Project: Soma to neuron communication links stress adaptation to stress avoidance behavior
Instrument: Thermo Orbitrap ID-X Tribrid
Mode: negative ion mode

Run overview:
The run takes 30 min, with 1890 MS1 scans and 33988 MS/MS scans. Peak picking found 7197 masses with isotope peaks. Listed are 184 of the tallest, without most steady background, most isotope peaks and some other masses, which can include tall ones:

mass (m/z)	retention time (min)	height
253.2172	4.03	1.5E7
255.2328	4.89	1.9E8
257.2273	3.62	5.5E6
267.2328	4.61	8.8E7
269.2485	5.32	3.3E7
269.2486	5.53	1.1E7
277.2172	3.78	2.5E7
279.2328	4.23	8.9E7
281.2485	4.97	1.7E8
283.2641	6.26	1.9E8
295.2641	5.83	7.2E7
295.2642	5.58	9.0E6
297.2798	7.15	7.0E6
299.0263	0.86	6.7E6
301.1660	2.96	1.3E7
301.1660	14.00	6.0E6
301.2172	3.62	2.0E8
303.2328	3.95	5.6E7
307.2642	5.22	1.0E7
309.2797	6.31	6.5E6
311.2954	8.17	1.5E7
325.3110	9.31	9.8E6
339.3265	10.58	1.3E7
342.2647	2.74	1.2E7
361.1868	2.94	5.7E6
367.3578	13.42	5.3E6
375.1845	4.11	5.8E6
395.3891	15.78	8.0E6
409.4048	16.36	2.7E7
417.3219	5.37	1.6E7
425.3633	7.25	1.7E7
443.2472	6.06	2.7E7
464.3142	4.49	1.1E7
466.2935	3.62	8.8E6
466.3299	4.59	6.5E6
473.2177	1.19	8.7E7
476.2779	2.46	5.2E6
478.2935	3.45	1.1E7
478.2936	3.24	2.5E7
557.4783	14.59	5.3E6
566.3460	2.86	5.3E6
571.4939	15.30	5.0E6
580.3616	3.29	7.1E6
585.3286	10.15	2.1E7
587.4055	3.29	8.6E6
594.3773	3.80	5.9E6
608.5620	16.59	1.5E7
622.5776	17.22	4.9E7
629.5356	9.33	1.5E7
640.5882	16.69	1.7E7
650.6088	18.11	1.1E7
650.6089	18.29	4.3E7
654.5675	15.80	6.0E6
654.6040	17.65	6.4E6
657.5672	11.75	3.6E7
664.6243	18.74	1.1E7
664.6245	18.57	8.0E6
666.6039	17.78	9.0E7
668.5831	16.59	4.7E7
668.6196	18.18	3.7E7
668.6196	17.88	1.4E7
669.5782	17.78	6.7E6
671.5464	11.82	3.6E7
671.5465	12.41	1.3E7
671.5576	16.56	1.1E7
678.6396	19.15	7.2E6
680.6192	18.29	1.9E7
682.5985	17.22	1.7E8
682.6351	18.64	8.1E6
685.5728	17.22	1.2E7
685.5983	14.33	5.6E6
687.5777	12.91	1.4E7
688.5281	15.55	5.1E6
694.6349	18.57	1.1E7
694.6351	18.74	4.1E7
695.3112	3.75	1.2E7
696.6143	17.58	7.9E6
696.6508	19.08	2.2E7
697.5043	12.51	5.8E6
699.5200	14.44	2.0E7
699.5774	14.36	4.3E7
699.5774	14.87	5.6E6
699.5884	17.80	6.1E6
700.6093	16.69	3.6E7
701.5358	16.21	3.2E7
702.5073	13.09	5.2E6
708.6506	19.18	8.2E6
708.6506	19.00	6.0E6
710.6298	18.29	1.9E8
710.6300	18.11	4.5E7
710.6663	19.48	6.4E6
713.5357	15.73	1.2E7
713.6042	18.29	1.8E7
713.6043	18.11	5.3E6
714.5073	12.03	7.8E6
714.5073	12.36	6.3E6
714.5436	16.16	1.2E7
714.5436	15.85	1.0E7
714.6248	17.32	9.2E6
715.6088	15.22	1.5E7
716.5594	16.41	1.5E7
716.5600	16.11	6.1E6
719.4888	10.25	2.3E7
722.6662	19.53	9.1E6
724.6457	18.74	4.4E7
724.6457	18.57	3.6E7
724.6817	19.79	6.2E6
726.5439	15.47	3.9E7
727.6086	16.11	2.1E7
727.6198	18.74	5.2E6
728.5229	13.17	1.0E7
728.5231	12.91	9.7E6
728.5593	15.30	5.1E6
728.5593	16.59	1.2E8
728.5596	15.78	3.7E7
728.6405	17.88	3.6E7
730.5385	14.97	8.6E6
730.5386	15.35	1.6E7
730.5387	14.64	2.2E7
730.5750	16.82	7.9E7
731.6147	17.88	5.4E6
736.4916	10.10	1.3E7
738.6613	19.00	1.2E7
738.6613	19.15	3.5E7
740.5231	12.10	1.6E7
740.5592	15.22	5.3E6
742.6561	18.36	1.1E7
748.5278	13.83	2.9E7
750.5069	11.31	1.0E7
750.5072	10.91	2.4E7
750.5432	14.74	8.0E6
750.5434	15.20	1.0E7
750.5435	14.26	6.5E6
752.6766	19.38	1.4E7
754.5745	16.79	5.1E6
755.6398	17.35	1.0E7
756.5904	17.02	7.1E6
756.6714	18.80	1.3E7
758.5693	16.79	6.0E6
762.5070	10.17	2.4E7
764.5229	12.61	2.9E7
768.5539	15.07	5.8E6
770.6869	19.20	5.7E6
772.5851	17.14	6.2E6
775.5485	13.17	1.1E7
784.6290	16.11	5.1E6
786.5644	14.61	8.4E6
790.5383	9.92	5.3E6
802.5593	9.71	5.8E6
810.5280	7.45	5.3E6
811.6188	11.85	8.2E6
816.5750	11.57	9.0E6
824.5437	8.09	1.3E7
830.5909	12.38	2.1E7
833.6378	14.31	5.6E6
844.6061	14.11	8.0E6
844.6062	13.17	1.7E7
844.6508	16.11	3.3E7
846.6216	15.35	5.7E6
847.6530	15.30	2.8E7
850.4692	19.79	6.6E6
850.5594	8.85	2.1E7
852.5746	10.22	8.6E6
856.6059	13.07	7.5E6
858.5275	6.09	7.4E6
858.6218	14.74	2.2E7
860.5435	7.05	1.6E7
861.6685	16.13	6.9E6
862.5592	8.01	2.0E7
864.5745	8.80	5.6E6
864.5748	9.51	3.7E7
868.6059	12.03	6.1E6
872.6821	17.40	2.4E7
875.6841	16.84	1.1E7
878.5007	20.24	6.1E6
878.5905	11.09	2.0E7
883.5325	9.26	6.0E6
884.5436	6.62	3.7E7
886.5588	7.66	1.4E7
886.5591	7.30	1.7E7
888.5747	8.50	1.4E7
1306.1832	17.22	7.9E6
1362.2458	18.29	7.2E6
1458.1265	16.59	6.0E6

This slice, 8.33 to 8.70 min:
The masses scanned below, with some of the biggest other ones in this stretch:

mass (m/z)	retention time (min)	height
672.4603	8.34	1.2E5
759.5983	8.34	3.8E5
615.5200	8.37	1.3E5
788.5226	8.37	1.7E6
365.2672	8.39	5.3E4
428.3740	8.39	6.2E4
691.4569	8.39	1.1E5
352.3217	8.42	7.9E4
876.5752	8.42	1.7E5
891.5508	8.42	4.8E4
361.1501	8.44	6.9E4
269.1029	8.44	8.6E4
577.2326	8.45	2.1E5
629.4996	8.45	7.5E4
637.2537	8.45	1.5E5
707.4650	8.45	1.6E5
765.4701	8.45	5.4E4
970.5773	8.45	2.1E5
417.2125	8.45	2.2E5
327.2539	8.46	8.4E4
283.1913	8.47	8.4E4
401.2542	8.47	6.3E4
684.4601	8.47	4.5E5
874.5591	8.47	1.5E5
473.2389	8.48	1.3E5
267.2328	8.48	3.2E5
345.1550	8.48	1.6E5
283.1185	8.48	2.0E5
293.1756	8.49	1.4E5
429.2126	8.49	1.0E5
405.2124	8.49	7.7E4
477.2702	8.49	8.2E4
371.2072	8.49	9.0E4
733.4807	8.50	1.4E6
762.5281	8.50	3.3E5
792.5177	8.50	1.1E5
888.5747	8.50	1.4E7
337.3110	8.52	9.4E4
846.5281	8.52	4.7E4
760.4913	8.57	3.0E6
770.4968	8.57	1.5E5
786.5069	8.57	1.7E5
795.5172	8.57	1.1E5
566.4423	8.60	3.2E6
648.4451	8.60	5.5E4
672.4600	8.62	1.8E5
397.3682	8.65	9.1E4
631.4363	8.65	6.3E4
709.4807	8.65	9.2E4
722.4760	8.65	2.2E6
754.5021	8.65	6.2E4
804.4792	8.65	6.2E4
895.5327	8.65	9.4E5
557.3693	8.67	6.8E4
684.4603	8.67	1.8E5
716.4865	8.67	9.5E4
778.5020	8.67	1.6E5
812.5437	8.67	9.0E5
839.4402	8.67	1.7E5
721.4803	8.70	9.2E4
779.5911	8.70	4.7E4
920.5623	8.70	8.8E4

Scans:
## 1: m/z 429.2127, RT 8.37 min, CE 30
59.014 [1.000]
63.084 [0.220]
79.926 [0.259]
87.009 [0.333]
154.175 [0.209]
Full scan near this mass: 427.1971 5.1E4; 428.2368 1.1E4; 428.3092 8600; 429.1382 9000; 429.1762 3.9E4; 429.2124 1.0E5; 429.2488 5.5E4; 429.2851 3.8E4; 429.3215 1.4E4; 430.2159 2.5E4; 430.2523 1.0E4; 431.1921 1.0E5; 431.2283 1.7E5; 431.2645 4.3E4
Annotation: Ion formula C21H33O9-; adduct and structure open. A better scan would help confirm this. (p = 0.97) The spectrum may be mixed.
Peak formulas, by exact mass:
87.009: C3H3O3-
59.014: C2H3O2-

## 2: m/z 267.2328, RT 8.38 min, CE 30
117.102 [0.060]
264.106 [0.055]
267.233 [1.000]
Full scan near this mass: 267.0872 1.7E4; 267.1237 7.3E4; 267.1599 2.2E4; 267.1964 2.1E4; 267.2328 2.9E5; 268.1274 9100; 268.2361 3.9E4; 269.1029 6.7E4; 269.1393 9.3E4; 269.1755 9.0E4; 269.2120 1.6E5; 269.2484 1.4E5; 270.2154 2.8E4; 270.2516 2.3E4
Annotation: Ion formula C17H31O2-; adduct and structure open. May be an in-source fragment.

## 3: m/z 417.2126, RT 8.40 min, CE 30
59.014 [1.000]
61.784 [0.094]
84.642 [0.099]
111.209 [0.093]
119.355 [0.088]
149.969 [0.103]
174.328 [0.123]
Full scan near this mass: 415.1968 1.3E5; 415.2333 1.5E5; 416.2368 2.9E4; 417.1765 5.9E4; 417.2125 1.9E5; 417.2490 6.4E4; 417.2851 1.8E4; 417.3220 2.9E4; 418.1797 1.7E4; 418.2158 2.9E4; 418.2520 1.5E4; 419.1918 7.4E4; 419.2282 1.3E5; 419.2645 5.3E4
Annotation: Ion formula C20H33O9-; adduct and structure open. A better scan would help confirm this. (p = 0.95).
Peak formulas, by exact mass:
59.014: C2H3O2-

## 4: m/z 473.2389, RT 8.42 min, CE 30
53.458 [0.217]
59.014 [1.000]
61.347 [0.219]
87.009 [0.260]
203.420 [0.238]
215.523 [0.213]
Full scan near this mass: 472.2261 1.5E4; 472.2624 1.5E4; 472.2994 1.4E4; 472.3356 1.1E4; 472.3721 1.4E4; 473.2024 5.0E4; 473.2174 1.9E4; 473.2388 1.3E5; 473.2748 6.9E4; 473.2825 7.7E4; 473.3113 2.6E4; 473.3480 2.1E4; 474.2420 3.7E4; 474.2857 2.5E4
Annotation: Best ion formula, uncertain: C23H37O10-. Another ion of the same compound would help confirm this. (p = 0.78) The spectrum may be mixed.
Peak formulas, by exact mass:
87.009: C3H3O3-
59.014: C2H3O2-

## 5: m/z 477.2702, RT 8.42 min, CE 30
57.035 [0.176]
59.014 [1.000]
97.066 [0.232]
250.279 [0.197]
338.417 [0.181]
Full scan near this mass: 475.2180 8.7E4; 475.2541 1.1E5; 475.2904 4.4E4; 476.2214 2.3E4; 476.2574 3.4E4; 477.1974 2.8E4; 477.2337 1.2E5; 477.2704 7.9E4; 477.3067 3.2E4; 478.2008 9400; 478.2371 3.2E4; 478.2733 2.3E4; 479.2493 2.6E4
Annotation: Best ion formula, uncertain: C23H41O10-. A better scan would help confirm this. (p = 0.71) The spectrum may be mixed.
Peak formulas, by exact mass:
97.066: C6H9O-
59.014: C2H3O2-
57.035: C3H5O-

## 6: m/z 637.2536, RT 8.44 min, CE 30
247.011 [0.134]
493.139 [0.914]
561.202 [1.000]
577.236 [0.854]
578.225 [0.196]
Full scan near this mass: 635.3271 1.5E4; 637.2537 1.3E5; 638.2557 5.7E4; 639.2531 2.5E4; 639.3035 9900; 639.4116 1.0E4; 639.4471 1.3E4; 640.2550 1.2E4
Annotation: No confident formula. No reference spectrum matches.

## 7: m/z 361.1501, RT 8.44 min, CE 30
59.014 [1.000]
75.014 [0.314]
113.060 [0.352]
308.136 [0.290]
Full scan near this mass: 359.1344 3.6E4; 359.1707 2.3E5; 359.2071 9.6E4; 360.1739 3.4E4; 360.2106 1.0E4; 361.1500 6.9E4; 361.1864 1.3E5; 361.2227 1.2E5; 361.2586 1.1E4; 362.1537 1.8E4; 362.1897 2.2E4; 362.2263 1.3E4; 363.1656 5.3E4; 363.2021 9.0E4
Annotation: Best ion formula, uncertain: C16H25O9-. (p = 0.72) The spectrum may be mixed.
Peak formulas, by exact mass:
113.060: C6H9O2-
59.014: C2H3O2-

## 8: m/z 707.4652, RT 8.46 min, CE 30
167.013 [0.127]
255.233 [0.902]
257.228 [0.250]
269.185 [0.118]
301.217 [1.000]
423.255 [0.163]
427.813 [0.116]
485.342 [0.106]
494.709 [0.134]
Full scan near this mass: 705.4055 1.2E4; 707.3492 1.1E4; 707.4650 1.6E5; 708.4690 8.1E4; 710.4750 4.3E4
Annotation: Ion C40H68O8P-, likely [M-H]- of C40H69O8P; structure open. (p = 0.98). Class: Glycerophospholipids.
Peak formulas, by exact mass:
301.217: C20H29O2-
257.228: C19H29-
255.233: C16H31O2-

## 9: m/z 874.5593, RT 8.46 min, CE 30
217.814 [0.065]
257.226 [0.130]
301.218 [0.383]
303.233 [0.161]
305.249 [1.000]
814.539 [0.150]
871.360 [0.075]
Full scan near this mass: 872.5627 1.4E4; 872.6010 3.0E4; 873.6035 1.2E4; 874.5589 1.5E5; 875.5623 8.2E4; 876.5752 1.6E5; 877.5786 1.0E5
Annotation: Fragments are those of a phosphatidylcholine. Mass fits PC 40:8, C48H80NO8P, as [M+HCOO]-.
Peak formulas, by exact mass:
814.539: C47H77NO8P- loss of C2H4O2
305.249: C20H33O2-
303.233: C20H31O2-
301.218: C20H29O2-

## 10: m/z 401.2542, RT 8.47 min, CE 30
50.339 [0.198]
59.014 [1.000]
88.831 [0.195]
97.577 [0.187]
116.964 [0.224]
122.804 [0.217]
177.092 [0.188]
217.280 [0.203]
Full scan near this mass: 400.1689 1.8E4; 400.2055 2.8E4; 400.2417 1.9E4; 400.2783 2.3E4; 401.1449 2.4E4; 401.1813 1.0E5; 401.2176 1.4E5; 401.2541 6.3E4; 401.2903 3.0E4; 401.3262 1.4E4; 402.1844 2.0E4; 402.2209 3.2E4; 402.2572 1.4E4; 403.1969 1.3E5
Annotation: Best ion formula, uncertain: C21H37O7-. Much of the strong signal is not assigned to this ion. The spectrum may be mixed.

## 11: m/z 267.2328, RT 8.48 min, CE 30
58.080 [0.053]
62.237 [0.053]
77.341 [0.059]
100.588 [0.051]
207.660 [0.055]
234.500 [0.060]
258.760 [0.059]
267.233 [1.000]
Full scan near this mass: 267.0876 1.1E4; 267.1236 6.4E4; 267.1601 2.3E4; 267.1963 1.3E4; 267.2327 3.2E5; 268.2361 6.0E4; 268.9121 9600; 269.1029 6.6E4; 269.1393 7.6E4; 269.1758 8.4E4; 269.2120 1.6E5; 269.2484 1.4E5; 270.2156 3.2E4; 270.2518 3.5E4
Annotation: Best ion formula, uncertain: C17H31O2-. Another ion of the same compound would help confirm this.

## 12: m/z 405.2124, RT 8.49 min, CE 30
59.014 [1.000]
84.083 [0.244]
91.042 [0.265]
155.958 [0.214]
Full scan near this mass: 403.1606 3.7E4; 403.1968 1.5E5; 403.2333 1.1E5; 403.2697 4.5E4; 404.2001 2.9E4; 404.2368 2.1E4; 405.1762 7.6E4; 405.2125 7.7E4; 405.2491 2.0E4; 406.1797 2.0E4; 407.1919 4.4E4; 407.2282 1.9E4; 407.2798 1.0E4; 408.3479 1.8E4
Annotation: Best ion formula, uncertain: C19H33O9-. (p = 0.72) The spectrum may be mixed.
Peak formulas, by exact mass:
59.014: C2H3O2-

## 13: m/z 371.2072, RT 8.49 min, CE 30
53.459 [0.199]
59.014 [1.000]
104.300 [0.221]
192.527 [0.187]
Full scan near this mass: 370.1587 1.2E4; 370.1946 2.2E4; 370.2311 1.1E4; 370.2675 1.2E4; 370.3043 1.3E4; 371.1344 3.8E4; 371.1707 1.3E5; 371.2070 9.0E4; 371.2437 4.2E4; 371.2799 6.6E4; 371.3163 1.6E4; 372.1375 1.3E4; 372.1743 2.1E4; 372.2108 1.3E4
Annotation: Ion formula C19H31O7-; adduct and structure open. A better scan would help confirm this. (p = 0.95) The spectrum may be mixed.
Peak formulas, by exact mass:
59.014: C2H3O2-

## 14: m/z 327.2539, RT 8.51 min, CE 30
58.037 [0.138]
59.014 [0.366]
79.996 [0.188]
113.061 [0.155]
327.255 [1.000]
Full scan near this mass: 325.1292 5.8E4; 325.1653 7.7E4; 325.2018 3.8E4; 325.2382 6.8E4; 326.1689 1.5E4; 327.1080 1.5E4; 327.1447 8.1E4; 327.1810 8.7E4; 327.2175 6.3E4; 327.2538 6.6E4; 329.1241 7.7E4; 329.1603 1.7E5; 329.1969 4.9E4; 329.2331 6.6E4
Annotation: Ion formula C19H35O4-; adduct and structure open. (p = 0.94).
Peak formulas, by exact mass:
327.255: C19H35O4- (precursor)
113.061: C6H9O2-
59.014: C2H3O2-

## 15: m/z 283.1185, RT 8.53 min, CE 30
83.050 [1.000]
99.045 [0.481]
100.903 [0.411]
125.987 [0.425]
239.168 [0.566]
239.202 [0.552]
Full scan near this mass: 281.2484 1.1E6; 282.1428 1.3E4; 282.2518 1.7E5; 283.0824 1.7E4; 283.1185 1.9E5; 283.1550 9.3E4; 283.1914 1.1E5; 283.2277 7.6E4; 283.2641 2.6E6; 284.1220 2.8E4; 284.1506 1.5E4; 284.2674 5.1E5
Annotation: Best ion formula, uncertain: C14H19O6-. A better scan would help confirm this. The spectrum may be mixed.

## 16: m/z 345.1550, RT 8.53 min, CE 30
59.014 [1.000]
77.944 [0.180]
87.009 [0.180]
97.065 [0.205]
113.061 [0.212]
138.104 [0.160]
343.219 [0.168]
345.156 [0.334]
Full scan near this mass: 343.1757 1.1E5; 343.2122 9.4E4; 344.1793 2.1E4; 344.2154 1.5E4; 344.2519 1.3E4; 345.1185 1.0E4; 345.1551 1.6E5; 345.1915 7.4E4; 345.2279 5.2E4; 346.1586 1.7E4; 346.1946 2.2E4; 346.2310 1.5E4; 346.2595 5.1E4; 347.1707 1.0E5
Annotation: Ion formula C16H25O8-; adduct and structure open. (p = 0.97).
Peak formulas, by exact mass:
345.156: C16H25O8- (precursor)
113.061: C6H9O2-
97.065: C6H9O-
87.009: C3H3O3-
59.014: C2H3O2-

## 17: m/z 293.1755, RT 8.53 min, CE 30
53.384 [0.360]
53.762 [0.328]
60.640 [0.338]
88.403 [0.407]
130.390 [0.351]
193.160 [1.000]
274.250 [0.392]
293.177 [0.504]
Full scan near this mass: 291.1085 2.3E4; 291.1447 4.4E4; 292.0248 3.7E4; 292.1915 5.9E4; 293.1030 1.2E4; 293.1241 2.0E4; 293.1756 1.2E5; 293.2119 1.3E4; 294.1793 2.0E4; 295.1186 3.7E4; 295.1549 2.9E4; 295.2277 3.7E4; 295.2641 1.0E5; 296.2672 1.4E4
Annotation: Ion formula C17H25O4-; adduct and structure open. A better scan would help confirm this. Much of the strong signal is not assigned to this ion.

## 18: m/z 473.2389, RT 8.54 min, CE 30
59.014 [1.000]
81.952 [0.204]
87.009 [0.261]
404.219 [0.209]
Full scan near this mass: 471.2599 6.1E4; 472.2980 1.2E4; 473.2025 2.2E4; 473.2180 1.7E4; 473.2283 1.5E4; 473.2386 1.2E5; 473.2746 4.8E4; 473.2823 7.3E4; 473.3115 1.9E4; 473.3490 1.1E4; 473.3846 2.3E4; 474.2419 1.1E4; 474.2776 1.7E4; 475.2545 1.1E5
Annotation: Best ion formula, uncertain: C23H37O10-. A better scan would help confirm this. (p = 0.77) The spectrum may be mixed.
Peak formulas, by exact mass:
87.009: C3H3O3-
59.014: C2H3O2-

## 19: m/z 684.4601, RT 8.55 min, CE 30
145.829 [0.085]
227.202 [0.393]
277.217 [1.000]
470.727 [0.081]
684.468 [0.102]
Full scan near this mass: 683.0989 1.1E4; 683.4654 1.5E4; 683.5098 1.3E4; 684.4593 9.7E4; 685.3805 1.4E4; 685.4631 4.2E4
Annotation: Likely the lipid PE 32:3 (C37H68NO8P, [M-H]-). (p = 0.72).
Peak formulas, by exact mass:
684.468: C37H67NO8P- (precursor)
277.217: C18H29O2-
227.202: C14H27O2-

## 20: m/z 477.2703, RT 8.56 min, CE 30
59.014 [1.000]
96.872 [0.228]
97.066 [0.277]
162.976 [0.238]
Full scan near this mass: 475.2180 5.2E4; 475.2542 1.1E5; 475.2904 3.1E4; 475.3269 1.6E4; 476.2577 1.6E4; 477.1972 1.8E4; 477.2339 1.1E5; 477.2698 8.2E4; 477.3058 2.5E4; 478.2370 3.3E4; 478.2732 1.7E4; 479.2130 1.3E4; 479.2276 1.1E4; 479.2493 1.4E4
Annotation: Best ion formula, uncertain: C23H41O10-. A better scan would help confirm this. (p = 0.71) The spectrum may be mixed.
Peak formulas, by exact mass:
97.066: C6H9O-
59.014: C2H3O2-

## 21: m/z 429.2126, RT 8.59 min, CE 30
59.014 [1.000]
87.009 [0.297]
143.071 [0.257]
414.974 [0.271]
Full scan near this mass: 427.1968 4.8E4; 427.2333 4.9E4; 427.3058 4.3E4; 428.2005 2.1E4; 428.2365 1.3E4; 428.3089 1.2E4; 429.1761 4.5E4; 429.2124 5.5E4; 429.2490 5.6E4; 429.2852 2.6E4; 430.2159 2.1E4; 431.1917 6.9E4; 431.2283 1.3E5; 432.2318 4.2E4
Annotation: Best ion formula, uncertain: C21H33O9-. (p = 0.72) The spectrum may be mixed.
Peak formulas, by exact mass:
143.071: C7H11O3-
87.009: C3H3O3-
59.014: C2H3O2-

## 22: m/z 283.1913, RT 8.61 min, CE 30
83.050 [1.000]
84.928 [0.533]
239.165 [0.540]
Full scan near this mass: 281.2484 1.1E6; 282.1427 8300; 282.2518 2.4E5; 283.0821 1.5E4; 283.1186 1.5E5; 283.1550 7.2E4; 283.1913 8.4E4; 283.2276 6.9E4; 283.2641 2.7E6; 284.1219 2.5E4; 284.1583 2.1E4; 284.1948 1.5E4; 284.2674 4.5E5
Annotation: Ion formula C16H27O4-; adduct and structure open. (p = 0.97).
Peak formulas, by exact mass:
239.165: C14H23O3- loss of C2H4O
83.050: C5H7O-

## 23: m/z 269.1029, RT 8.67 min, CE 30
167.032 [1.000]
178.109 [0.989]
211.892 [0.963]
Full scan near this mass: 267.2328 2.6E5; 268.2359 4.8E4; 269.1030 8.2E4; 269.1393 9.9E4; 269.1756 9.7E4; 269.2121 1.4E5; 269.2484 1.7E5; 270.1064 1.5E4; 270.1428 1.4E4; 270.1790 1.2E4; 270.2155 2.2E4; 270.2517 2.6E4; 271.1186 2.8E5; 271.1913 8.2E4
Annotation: Best ion formula, uncertain: C13H17O6-. A better scan would help confirm this. The spectrum may be mixed.

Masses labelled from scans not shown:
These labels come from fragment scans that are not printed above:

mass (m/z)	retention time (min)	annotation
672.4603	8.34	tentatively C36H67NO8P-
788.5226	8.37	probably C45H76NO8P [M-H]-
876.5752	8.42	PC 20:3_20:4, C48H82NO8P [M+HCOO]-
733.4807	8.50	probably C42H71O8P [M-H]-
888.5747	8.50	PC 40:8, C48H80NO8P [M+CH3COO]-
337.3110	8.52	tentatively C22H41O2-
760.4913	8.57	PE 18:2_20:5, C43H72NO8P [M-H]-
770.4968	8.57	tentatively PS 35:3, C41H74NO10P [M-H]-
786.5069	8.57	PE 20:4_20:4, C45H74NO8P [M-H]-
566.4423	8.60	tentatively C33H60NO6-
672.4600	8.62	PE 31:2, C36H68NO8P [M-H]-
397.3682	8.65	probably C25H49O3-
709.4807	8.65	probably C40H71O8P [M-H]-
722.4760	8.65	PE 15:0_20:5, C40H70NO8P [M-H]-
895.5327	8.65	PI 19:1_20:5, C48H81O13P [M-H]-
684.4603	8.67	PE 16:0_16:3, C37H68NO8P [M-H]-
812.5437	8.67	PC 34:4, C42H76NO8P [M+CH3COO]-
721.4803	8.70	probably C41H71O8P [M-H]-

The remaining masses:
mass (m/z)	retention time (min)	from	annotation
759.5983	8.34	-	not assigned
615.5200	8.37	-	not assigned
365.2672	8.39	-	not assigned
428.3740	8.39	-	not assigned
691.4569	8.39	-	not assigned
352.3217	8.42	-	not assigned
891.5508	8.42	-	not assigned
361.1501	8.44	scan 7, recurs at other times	tentatively C16H25O9- (the spectrum may be mixed) (perhaps background, or a peak's tail)
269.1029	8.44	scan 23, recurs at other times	tentatively C13H17O6- (the spectrum may be mixed) (perhaps background, or a peak's tail)
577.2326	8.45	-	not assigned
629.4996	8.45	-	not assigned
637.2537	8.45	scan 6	not assigned
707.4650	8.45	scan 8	probably C40H69O8P [M-H]-
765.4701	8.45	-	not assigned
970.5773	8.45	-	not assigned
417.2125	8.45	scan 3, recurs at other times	probably C20H33O9- (perhaps background, or a peak's tail)
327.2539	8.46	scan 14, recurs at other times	C19H35O4- (perhaps background, or a peak's tail)
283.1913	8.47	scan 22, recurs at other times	C16H27O4- (perhaps background, or a peak's tail)
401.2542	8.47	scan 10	tentatively C21H37O7- (the spectrum may be mixed)
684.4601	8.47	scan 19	likely PE 32:3, C37H68NO8P [M-H]-
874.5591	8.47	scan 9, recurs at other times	PC 40:8, C48H80NO8P [M+HCOO]- (perhaps background, or a peak's tail)
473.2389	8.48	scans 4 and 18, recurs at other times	tentatively C23H37O10- (the spectrum may be mixed) (perhaps background, or a peak's tail)
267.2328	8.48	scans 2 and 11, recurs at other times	probably C17H31O2- (perhaps background, or a peak's tail)
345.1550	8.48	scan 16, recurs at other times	C16H25O8- (perhaps background, or a peak's tail)
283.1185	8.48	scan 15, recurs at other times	tentatively C14H19O6- (the spectrum may be mixed) (perhaps background, or a peak's tail)
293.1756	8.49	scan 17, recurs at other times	probably C17H25O4- (the spectrum may be mixed) (perhaps background, or a peak's tail)
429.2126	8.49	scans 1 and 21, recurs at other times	probably C21H33O9- (the spectrum may be mixed) (perhaps background, or a peak's tail)
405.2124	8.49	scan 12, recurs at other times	tentatively C19H33O9- (the spectrum may be mixed) (perhaps background, or a peak's tail)
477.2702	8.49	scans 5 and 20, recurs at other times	tentatively C23H41O10- (the spectrum may be mixed) (perhaps background, or a peak's tail)
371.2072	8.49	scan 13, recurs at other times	probably C19H31O7- (the spectrum may be mixed) (perhaps background, or a peak's tail)
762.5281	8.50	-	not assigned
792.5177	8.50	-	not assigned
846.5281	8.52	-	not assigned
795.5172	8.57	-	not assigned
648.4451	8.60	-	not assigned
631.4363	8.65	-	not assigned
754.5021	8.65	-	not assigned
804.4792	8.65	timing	probably [M-H+CH3COONa]- of the molecule that gives 722.4760 (PE 15:0_20:5)
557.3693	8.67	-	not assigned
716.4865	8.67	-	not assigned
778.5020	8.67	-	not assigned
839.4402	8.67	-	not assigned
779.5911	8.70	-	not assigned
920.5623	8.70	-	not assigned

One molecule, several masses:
- At 8.65 min, 2 masses probably come from one molecule, PE 15:0_20:5 (C40H70NO8P): 722.4760 [M-H]- and 804.4792 [M-H+CH3COONa]-.